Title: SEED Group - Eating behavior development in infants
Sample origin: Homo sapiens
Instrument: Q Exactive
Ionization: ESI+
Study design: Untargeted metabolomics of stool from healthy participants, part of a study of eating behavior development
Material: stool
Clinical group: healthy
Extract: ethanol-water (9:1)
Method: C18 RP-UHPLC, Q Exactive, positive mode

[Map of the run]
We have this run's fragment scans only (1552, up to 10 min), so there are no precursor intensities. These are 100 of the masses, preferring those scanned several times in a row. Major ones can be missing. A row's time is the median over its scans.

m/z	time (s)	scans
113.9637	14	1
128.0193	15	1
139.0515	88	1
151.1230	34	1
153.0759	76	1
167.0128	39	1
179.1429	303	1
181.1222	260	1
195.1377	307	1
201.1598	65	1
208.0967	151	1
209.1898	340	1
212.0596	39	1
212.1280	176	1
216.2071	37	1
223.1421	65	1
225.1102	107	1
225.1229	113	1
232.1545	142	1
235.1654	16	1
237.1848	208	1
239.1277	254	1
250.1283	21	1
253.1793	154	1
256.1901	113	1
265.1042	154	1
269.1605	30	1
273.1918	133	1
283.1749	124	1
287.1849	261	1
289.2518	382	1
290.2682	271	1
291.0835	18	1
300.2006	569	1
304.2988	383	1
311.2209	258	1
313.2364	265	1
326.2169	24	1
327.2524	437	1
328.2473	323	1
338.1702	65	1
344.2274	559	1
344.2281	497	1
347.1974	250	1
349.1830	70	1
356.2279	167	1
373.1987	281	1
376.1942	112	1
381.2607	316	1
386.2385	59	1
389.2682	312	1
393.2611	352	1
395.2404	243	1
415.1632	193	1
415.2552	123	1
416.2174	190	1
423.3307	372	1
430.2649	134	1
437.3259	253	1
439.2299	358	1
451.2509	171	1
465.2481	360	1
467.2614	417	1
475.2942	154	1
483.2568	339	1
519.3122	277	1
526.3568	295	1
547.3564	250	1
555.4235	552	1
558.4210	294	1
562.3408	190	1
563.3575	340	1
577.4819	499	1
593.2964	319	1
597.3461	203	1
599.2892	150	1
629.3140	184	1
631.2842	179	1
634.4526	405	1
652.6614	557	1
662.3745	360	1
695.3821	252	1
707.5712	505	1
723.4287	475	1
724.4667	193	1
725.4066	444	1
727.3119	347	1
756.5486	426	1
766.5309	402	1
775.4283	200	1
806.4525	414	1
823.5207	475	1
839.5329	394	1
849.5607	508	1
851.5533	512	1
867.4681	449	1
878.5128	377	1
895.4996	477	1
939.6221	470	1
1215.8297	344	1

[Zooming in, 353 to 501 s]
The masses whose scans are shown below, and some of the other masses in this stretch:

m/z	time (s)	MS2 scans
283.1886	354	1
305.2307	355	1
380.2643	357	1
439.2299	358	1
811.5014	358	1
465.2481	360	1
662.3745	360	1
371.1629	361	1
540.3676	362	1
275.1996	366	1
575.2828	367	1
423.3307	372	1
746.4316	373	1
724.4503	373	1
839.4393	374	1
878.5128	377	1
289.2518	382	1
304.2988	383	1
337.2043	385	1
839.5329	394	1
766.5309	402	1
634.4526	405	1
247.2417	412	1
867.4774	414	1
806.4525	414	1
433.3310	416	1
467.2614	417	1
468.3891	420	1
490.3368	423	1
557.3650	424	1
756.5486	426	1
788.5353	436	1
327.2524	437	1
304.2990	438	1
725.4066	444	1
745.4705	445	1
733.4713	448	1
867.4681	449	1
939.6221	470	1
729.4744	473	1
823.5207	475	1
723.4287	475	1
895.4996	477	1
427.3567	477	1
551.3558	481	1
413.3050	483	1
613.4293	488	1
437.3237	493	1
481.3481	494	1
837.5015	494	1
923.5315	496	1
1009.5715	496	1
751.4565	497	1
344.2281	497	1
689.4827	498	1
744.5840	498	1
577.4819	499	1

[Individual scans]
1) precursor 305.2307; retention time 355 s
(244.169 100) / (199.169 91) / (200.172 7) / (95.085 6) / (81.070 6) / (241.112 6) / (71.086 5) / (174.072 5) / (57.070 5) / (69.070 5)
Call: Ion formula probably C16H33O5+. This scan alone may not settle the call.

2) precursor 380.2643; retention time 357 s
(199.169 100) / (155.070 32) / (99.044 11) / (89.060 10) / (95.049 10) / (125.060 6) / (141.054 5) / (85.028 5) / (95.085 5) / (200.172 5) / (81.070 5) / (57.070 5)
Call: Ion formula probably C18H38NO7+. Confidence 0.55.
Peaks:
  199.169 = C12H23O2+
  155.070 = C8H11O3+
  141.054 = C7H9O3+
  125.060 = C7H9O2+
  99.044 = C5H7O2+
  95.085 = C7H11+
  95.049 = C6H7O+
  89.060 = C4H9O2+
  85.028 = C4H5O2+
  81.070 = C6H9+
  57.070 = C4H9+
Structure candidates for C18H34O7 [M+NH4]+, most likely first:
  2-[2-[2-(2-decanoyloxyethoxy)ethoxy]ethoxy]acetic acid, CCCCCCCCCC(=O)OCCOCCOCCOCC(=O)O, p=0.19
  not listed, p=0.81

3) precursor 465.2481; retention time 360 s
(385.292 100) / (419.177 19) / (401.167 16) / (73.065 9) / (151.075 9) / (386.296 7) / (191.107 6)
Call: [M+Na]+ of C20H42O8S; a weak lead is CCCCCCCCCCCCOCCOCCOCCOCCOS(=O)(=O)O or something close to it. Confidence 0.62.
Peaks:
  385.292 = C20H42NaO5+
  191.107 = C12H15O2+
  151.075 = C9H11O2+
  73.065 = C4H9O+

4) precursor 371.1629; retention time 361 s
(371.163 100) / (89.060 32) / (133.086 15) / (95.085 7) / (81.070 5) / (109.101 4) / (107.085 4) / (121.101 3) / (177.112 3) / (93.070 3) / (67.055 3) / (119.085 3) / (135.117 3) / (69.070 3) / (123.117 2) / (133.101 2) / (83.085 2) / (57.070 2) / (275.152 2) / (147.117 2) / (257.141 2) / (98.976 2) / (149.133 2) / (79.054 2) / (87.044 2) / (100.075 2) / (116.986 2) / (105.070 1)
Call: Fragments with one fitting formula: 149.133 C11H17+, 147.117 C11H15+, 135.117 C10H15+, 123.117 C9H15+, 119.085 C9H11+, 109.101 C8H13+, 107.085 C8H11+, 95.085 C7H11+, 93.070 C7H9+, 89.060 C4H9O2+, 83.085 C6H11+, 81.070 C6H9+, 69.070 C5H9+, 67.055 C5H7+, 57.070 C4H9+. Possible markers: 89.060 (polyethylene glycol unit). Ranked ion formulas (unconfirmed): C17H27N2O5S+ 0.24. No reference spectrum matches.

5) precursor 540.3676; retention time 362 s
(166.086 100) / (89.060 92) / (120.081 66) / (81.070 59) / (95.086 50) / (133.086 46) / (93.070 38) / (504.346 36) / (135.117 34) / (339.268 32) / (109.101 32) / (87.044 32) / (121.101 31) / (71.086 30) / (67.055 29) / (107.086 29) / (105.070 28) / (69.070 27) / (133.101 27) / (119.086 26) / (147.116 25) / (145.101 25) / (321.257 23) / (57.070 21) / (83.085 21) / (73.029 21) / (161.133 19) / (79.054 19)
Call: Ion formula probably C33H50NO5+. This spectrum alone may not be enough to confirm it. Confidence 0.61.
Peaks:
  504.346 = C33H46NO3+
  339.268 = C24H35O+
  321.257 = C24H33+
  166.086 = C9H12NO2+
  161.133 = C12H17+
  147.116 = C11H15+
  145.101 = C11H13+
  135.117 = C10H15+
  120.081 = C8H10N+
  119.086 = C9H11+
  109.101 = C8H13+
  107.086 = C8H11+
  105.070 = C8H9+
  95.086 = C7H11+
  93.070 = C7H9+
  87.044 = C4H7O2+
  83.085 = C6H11+
  81.070 = C6H9+
  79.054 = C6H7+
  73.029 = C3H5O2+
  71.086 = C5H11+
  69.070 = C5H9+
  67.055 = C5H7+
  57.070 = C4H9+
Structure candidates for C33H49NO5 [M+H]+, most likely first:
  Phe-DCA, CC(CCC(=O)NC(Cc1ccccc1)C(=O)O)C1CCC2C3CCC4CC(O)CCC4(C)C3CC(O)C12C, p=0.20
  Phenylalanine conjugated chenodeoxycholic acid, CC(CCC(=O)NC(Cc1ccccc1)C(=O)O)C1CCC2C3C(O)CC4CC(O)CCC4(C)C3CCC12C, p=0.05
  not listed, p=0.75

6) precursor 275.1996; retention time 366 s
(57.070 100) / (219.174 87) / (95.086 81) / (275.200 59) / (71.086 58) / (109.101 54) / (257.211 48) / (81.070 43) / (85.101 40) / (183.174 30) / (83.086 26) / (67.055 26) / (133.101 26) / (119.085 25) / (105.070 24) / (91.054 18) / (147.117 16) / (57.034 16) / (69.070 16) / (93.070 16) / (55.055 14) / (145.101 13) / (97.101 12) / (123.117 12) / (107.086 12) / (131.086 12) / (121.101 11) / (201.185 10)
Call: Ion formula probably C18H27O2+. Confidence 0.80.
Peaks:
  275.200 = C18H27O2+ precursor
  219.174 = C15H23O+
  183.174 = C12H23O+
  147.117 = C11H15+
  145.101 = C11H13+
  131.086 = C10H11+
  123.117 = C9H15+
  119.085 = C9H11+
  109.101 = C8H13+
  107.086 = C8H11+
  105.070 = C8H9+
  97.101 = C7H13+
  95.086 = C7H11+
  93.070 = C7H9+
  91.054 = C7H7+
  85.101 = C6H13+
  83.086 = C6H11+
  81.070 = C6H9+
  71.086 = C5H11+
  69.070 = C5H9+
  67.055 = C5H7+
  57.070 = C4H9+
  57.034 = C3H5O+
  55.055 = C4H7+

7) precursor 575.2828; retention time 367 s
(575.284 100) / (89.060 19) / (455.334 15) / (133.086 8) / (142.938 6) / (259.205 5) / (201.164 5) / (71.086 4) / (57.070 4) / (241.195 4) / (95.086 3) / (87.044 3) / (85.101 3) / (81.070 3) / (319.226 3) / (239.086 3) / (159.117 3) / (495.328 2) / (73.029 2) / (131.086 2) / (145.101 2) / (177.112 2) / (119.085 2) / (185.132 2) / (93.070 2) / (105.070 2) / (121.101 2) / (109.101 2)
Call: Precursor loses SO3 to 495.328. Fragments with one fitting formula: 159.117 C12H15+, 145.101 C11H13+, 131.086 C10H11+, 119.085 C9H11+, 109.101 C8H13+, 105.070 C8H9+, 95.086 C7H11+, 93.070 C7H9+, 89.060 C4H9O2+, 87.044 C4H7O2+, 85.101 C6H13+, 81.070 C6H9+, 73.029 C3H5O2+, 71.086 C5H11+, 57.070 C4H9+. Possible markers: 89.060 (polyethylene glycol unit). No formula scored well. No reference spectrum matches.

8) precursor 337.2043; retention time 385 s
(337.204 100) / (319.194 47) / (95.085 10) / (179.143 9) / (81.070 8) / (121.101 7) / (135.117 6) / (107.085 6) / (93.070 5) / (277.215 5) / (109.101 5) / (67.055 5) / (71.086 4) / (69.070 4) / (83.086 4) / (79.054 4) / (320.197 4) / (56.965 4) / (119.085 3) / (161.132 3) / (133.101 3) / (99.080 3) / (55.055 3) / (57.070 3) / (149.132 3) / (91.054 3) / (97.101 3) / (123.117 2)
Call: Precursor loses H2O to 319.194. Fragments with one fitting formula: 161.132 C12H17+, 149.132 C11H17+, 135.117 C10H15+, 119.085 C9H11+, 109.101 C8H13+, 107.085 C8H11+, 97.101 C7H13+, 95.085 C7H11+, 93.070 C7H9+, 91.054 C7H7+, 83.086 C6H11+, 81.070 C6H9+, 79.054 C6H7+, 71.086 C5H11+, 69.070 C5H9+, 67.055 C5H7+, 57.070 C4H9+, 55.055 C4H7+. Ranked ion formulas (unconfirmed): C17H29N4OS+ 0.41. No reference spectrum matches.

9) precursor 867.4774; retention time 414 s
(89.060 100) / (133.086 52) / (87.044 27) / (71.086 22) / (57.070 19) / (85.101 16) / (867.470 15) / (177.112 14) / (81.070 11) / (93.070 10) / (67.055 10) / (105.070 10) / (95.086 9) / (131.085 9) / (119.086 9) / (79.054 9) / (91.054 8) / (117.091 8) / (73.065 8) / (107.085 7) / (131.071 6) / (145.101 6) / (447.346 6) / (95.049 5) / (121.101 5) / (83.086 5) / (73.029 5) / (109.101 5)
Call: Fragments with one fitting formula: 145.101 C11H13+, 131.085 C10H11+, 131.071 C6H11O3+, 119.086 C9H11+, 107.085 C8H11+, 105.070 C8H9+, 95.086 C7H11+, 93.070 C7H9+, 91.054 C7H7+, 89.060 C4H9O2+, 87.044 C4H7O2+, 85.101 C6H13+, 83.086 C6H11+, 81.070 C6H9+, 79.054 C6H7+, 73.065 C4H9O+, 71.086 C5H11+, 67.055 C5H7+, 57.070 C4H9+. Possible markers: 89.060 (polyethylene glycol unit). No formula scored well. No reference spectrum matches.

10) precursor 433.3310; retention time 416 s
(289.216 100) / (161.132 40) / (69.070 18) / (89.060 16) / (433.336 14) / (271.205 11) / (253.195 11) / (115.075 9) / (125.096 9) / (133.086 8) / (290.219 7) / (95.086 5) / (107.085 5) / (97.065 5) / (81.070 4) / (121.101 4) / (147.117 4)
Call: [M+H]+ of C27H44O4; a weak lead is Gitogenin, CC1CCC2(OC1)OC1CC3C4CCC5CC(O)C(O)CC5(C)C4CCC3(C)C1C2C or something close to it. Confidence 0.50.
Peaks:
  289.216 = C19H29O2+
  271.205 = C19H27O+
  161.132 = C12H17+
  147.117 = C11H15+
  125.096 = C8H13O+
  115.075 = C6H11O2+
  107.085 = C8H11+
  97.065 = C6H9O+
  95.086 = C7H11+
  81.070 = C6H9+
  69.070 = C5H9+
Structure candidates for C27H44O4 [M+H]+, most likely first:
  Gitogenin, CC1CCC2(OC1)OC1CC3C4CCC5CC(O)C(O)CC5(C)C4CCC3(C)C1C2C, p=0.19
  CC1CCC2(OC1)OC1CC3C4CCC5C(O)C(O)CCC5(C)C4CCC3(C)C1C2C, p=0.09
  5beta-spirostan-1beta,3alpha-diol, CC1CCC2(OC1)OC1CC3C4CCC5CC(O)CC(O)C5(C)C4CCC3(C)C1C2C, p=0.05
  Chlorogenin, CC1CCC2(OC1)OC1CC3C4CC(O)C5CC(O)CCC5(C)C4CCC3(C)C1C2C, p=0.04
  CC1CCC2(OC1)OC1CC3C4CCC5CCCCC5(C)C4C(O)C(O)C3(C)C1C2C, p=0.03
  not listed, p=0.60

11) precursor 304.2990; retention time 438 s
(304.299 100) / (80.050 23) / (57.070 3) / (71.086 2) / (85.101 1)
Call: Ion formula probably C21H38N+. Confidence 0.89. Class: Pyridines and derivatives. This scan alone may not settle the call.
Peaks:
  304.299 = C21H38N+ precursor
  85.101 = C6H13+
  80.050 = C5H6N+
  71.086 = C5H11+
  57.070 = C4H9+

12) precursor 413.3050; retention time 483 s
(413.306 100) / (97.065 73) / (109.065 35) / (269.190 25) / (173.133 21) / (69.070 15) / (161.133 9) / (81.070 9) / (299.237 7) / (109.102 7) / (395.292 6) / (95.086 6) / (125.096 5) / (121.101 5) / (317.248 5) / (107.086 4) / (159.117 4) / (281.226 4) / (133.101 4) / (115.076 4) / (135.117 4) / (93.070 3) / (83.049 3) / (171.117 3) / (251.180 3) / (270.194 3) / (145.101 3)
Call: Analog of Testosterone propionate (CCC(=O)OC1CCC2C3CCC4=CC(=O)CCC4(C)C3CCC12C); mass difference +68.0626, +C5H8. Ion C27H41O3+, neutral C27H40O3. The formula is firmer than the structure.
Peaks:
  413.306 = C27H41O3+ precursor
  281.226 = C21H29+
  173.133 = C13H17+
  161.133 = C12H17+
  159.117 = C12H15+
  145.101 = C11H13+
  135.117 = C10H15+
  125.096 = C8H13O+
  109.102 = C8H13+
  109.065 = C7H9O+
  107.086 = C8H11+
  97.065 = C6H9O+
  95.086 = C7H11+
  93.070 = C7H9+
  83.049 = C5H7O+
  81.070 = C6H9+
  69.070 = C5H9+

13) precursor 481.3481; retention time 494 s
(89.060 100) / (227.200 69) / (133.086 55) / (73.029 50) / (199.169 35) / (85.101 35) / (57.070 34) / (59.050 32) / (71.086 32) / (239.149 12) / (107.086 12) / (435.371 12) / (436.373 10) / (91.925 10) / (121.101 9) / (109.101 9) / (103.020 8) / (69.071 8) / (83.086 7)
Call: Fragments with one fitting formula: 109.101 C8H13+, 107.086 C8H11+, 89.060 C4H9O2+, 85.101 C6H13+, 83.086 C6H11+, 73.029 C3H5O2+, 71.086 C5H11+, 69.071 C5H9+, 59.050 C3H7O+, 57.070 C4H9+. Possible markers: 89.060 (polyethylene glycol unit). Ranked ion formulas (unconfirmed): C23H49N2O8+ 0.17. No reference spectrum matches.

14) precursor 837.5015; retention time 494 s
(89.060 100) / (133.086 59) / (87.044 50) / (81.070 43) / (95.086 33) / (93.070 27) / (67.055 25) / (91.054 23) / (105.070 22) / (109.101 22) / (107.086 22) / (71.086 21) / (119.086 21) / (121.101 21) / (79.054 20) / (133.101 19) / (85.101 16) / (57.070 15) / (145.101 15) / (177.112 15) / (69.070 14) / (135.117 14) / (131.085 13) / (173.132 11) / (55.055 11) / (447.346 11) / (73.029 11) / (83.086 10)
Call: Fragments with one fitting formula: 173.132 C13H17+, 145.101 C11H13+, 135.117 C10H15+, 131.085 C10H11+, 119.086 C9H11+, 109.101 C8H13+, 107.086 C8H11+, 105.070 C8H9+, 95.086 C7H11+, 93.070 C7H9+, 91.054 C7H7+, 89.060 C4H9O2+, 87.044 C4H7O2+, 85.101 C6H13+, 83.086 C6H11+, 81.070 C6H9+, 79.054 C6H7+, 73.029 C3H5O2+, 71.086 C5H11+, 69.070 C5H9+, 67.055 C5H7+, 57.070 C4H9+, 55.055 C4H7+. Possible markers: 91.054 (benzyl or tropylium), 89.060 (polyethylene glycol unit). No formula scored well. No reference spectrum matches.

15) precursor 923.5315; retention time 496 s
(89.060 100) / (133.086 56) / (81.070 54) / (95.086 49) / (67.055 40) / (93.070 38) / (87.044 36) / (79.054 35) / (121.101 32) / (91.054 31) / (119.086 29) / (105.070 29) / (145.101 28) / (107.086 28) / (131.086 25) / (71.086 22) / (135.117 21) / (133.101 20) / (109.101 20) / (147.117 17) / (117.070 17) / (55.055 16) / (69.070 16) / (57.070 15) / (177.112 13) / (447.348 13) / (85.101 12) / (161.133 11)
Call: Fragments with one fitting formula: 161.133 C12H17+, 147.117 C11H15+, 145.101 C11H13+, 135.117 C10H15+, 131.086 C10H11+, 119.086 C9H11+, 117.070 C9H9+, 109.101 C8H13+, 107.086 C8H11+, 105.070 C8H9+, 95.086 C7H11+, 93.070 C7H9+, 91.054 C7H7+, 89.060 C4H9O2+, 87.044 C4H7O2+, 85.101 C6H13+, 81.070 C6H9+, 79.054 C6H7+, 71.086 C5H11+, 69.070 C5H9+, 67.055 C5H7+, 57.070 C4H9+, 55.055 C4H7+. Possible markers: 91.054 (benzyl or tropylium), 89.060 (polyethylene glycol unit). No formula scored well. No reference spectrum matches.

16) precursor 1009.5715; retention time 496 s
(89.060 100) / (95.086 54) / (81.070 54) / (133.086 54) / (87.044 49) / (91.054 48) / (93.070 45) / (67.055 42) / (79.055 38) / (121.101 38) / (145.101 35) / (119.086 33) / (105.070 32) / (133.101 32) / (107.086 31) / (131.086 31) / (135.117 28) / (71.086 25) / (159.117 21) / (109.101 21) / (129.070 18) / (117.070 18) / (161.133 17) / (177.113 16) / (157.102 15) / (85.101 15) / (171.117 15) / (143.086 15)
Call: Fragments with one fitting formula: 171.117 C13H15+, 161.133 C12H17+, 159.117 C12H15+, 157.102 C12H13+, 145.101 C11H13+, 143.086 C11H11+, 135.117 C10H15+, 131.086 C10H11+, 129.070 C10H9+, 119.086 C9H11+, 117.070 C9H9+, 109.101 C8H13+, 107.086 C8H11+, 105.070 C8H9+, 95.086 C7H11+, 93.070 C7H9+, 91.054 C7H7+, 89.060 C4H9O2+, 87.044 C4H7O2+, 85.101 C6H13+, 81.070 C6H9+, 79.055 C6H7+, 71.086 C5H11+, 67.055 C5H7+. Possible markers: 91.054 (benzyl or tropylium), 89.060 (polyethylene glycol unit). No formula scored well. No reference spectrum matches.

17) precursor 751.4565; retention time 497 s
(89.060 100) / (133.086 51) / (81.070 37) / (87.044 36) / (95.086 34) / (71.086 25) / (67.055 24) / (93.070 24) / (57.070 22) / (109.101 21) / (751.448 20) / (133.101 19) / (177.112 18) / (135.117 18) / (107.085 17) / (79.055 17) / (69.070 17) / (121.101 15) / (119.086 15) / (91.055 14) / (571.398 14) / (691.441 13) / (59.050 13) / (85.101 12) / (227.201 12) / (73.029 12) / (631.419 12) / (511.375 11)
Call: Ion formula probably C41H67O12+. This scan alone may not settle the call. Confidence 0.78.
Peaks:
  691.441 = C39H63O10+
  631.419 = C37H59O8+
  571.398 = C35H55O6+
  227.201 = C14H27O2+
  135.117 = C10H15+
  119.086 = C9H11+
  109.101 = C8H13+
  107.085 = C8H11+
  95.086 = C7H11+
  93.070 = C7H9+
  91.055 = C7H7+
  87.044 = C4H7O2+
  85.101 = C6H13+
  81.070 = C6H9+
  79.055 = C6H7+
  73.029 = C3H5O2+
  71.086 = C5H11+
  69.070 = C5H9+
  67.055 = C5H7+
  59.050 = C3H7O+
  57.070 = C4H9+

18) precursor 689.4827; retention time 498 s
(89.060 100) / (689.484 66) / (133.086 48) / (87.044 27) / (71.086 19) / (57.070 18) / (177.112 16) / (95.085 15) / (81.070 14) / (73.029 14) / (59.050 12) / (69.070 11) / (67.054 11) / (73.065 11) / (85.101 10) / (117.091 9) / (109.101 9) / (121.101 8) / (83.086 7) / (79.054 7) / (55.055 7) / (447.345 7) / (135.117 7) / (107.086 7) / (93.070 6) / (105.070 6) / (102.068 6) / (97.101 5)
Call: Fragments with one fitting formula: 135.117 C10H15+, 109.101 C8H13+, 107.086 C8H11+, 105.070 C8H9+, 97.101 C7H13+, 95.085 C7H11+, 93.070 C7H9+, 89.060 C4H9O2+, 87.044 C4H7O2+, 85.101 C6H13+, 83.086 C6H11+, 81.070 C6H9+, 79.054 C6H7+, 73.065 C4H9O+, 73.029 C3H5O2+, 71.086 C5H11+, 69.070 C5H9+, 67.054 C5H7+, 59.050 C3H7O+, 57.070 C4H9+, 55.055 C4H7+. Possible markers: 89.060 (polyethylene glycol unit). Ranked ion formulas (unconfirmed): C37H69O11+ 0.42. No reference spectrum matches.

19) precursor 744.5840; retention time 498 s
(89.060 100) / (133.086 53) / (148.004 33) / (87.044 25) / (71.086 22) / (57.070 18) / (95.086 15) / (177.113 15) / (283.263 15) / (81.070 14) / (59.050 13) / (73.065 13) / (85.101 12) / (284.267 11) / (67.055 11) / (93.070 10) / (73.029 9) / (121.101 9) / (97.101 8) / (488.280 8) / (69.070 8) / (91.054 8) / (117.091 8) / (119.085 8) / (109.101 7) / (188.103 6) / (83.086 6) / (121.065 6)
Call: [M+NH4]+ of C38H78O12; a weak lead is CCCCCCCCCCCCCCCCOCCOCCOCCOCCOCCOCCOCCOCCOCCOCCOCCO or something close to it. Confidence 0.60.
Peaks:
  283.263 = C18H35O2+
  177.113 = C8H17O4+
  121.065 = C8H9O+
  119.085 = C9H11+
  117.091 = C6H13O2+
  109.101 = C8H13+
  97.101 = C7H13+
  95.086 = C7H11+
  93.070 = C7H9+
  91.054 = C7H7+
  89.060 = C4H9O2+
  87.044 = C4H7O2+
  85.101 = C6H13+
  83.086 = C6H11+
  81.070 = C6H9+
  73.065 = C4H9O+
  73.029 = C3H5O2+
  71.086 = C5H11+
  69.070 = C5H9+
  67.055 = C5H7+
  59.050 = C3H7O+
  57.070 = C4H9+

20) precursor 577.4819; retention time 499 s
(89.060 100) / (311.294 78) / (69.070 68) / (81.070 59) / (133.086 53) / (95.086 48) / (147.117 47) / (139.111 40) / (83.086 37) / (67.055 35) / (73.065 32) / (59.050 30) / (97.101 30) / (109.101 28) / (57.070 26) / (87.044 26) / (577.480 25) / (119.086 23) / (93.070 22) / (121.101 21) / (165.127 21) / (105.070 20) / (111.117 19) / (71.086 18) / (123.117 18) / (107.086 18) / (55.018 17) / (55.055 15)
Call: Ion formula probably C36H65O5+. This spectrum alone may not be enough to confirm it. Confidence 0.51.
Peaks:
  577.480 = C36H65O5+ precursor
  311.294 = C20H39O2+
  165.127 = C11H17O+
  147.117 = C11H15+
  139.111 = C9H15O+
  123.117 = C9H15+
  119.086 = C9H11+
  111.117 = C8H15+
  109.101 = C8H13+
  107.086 = C8H11+
  105.070 = C8H9+
  97.101 = C7H13+
  95.086 = C7H11+
  93.070 = C7H9+
  87.044 = C4H7O2+
  83.086 = C6H11+
  81.070 = C6H9+
  73.065 = C4H9O+
  71.086 = C5H11+
  69.070 = C5H9+
  67.055 = C5H7+
  59.050 = C3H7O+
  57.070 = C4H9+
  55.055 = C4H7+
  55.018 = C3H3O+

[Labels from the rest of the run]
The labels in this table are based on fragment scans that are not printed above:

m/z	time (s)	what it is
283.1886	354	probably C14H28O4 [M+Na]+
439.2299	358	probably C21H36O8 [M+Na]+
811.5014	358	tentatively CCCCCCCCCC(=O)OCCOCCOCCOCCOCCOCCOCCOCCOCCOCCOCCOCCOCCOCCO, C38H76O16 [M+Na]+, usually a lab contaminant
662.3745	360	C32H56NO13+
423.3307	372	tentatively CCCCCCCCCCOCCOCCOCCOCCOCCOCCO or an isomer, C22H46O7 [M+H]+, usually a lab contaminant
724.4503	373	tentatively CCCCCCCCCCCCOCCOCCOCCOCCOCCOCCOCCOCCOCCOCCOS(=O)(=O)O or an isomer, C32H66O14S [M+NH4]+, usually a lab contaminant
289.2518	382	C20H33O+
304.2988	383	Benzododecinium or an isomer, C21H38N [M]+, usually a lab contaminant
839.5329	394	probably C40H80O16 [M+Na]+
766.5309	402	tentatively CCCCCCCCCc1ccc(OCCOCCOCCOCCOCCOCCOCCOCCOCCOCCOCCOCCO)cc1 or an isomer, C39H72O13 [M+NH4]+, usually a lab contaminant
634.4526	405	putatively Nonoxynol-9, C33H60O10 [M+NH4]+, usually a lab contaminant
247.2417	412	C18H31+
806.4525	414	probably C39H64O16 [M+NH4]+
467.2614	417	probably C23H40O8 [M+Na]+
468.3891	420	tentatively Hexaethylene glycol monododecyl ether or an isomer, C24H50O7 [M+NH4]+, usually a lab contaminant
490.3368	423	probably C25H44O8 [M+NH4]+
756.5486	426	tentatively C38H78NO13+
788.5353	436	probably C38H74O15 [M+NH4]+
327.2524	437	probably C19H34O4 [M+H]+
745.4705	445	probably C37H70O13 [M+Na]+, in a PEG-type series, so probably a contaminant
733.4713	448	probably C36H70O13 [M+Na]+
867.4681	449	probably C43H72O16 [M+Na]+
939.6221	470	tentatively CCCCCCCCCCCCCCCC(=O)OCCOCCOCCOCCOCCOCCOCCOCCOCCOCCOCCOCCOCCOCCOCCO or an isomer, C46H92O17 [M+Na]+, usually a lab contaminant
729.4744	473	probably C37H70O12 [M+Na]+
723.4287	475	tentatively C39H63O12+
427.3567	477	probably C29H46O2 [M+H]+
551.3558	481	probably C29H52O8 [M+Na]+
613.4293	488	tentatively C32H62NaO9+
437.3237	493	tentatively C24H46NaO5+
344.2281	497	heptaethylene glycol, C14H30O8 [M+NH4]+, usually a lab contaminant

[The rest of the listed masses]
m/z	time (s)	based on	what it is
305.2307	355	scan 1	tentatively C16H33O5+
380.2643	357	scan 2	tentatively C18H38NO7+
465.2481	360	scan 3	tentatively CCCCCCCCCCCCOCCOCCOCCOCCOS(=O)(=O)O or an isomer, C20H42O8S [M+Na]+, usually a lab contaminant
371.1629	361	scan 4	no label
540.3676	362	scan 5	tentatively C33H50NO5+
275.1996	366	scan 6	tentatively C18H27O2+
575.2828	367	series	probably a PEG-type polymer or detergent, in a series 44.026 Da apart in neutral mass
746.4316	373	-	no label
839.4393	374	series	probably a PEG-type polymer or detergent, in a series 44.026 Da apart in neutral mass
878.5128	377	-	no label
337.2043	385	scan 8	no label
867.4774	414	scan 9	no label
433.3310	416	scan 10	tentatively Gitogenin or an isomer, C27H44O4 [M+H]+
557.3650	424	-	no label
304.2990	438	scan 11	tentatively C21H38N+
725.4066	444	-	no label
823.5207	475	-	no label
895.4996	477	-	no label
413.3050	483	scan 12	C27H41O3+
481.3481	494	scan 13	no label
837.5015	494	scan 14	no label
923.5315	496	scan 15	no label
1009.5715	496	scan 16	no label
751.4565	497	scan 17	tentatively C41H67O12+
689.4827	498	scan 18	no label
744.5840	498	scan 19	tentatively CCCCCCCCCCCCCCCCOCCOCCOCCOCCOCCOCCOCCOCCOCCOCCOCCO or an isomer, C38H78O12 [M+NH4]+, usually a lab contaminant
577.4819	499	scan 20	tentatively C36H65O5+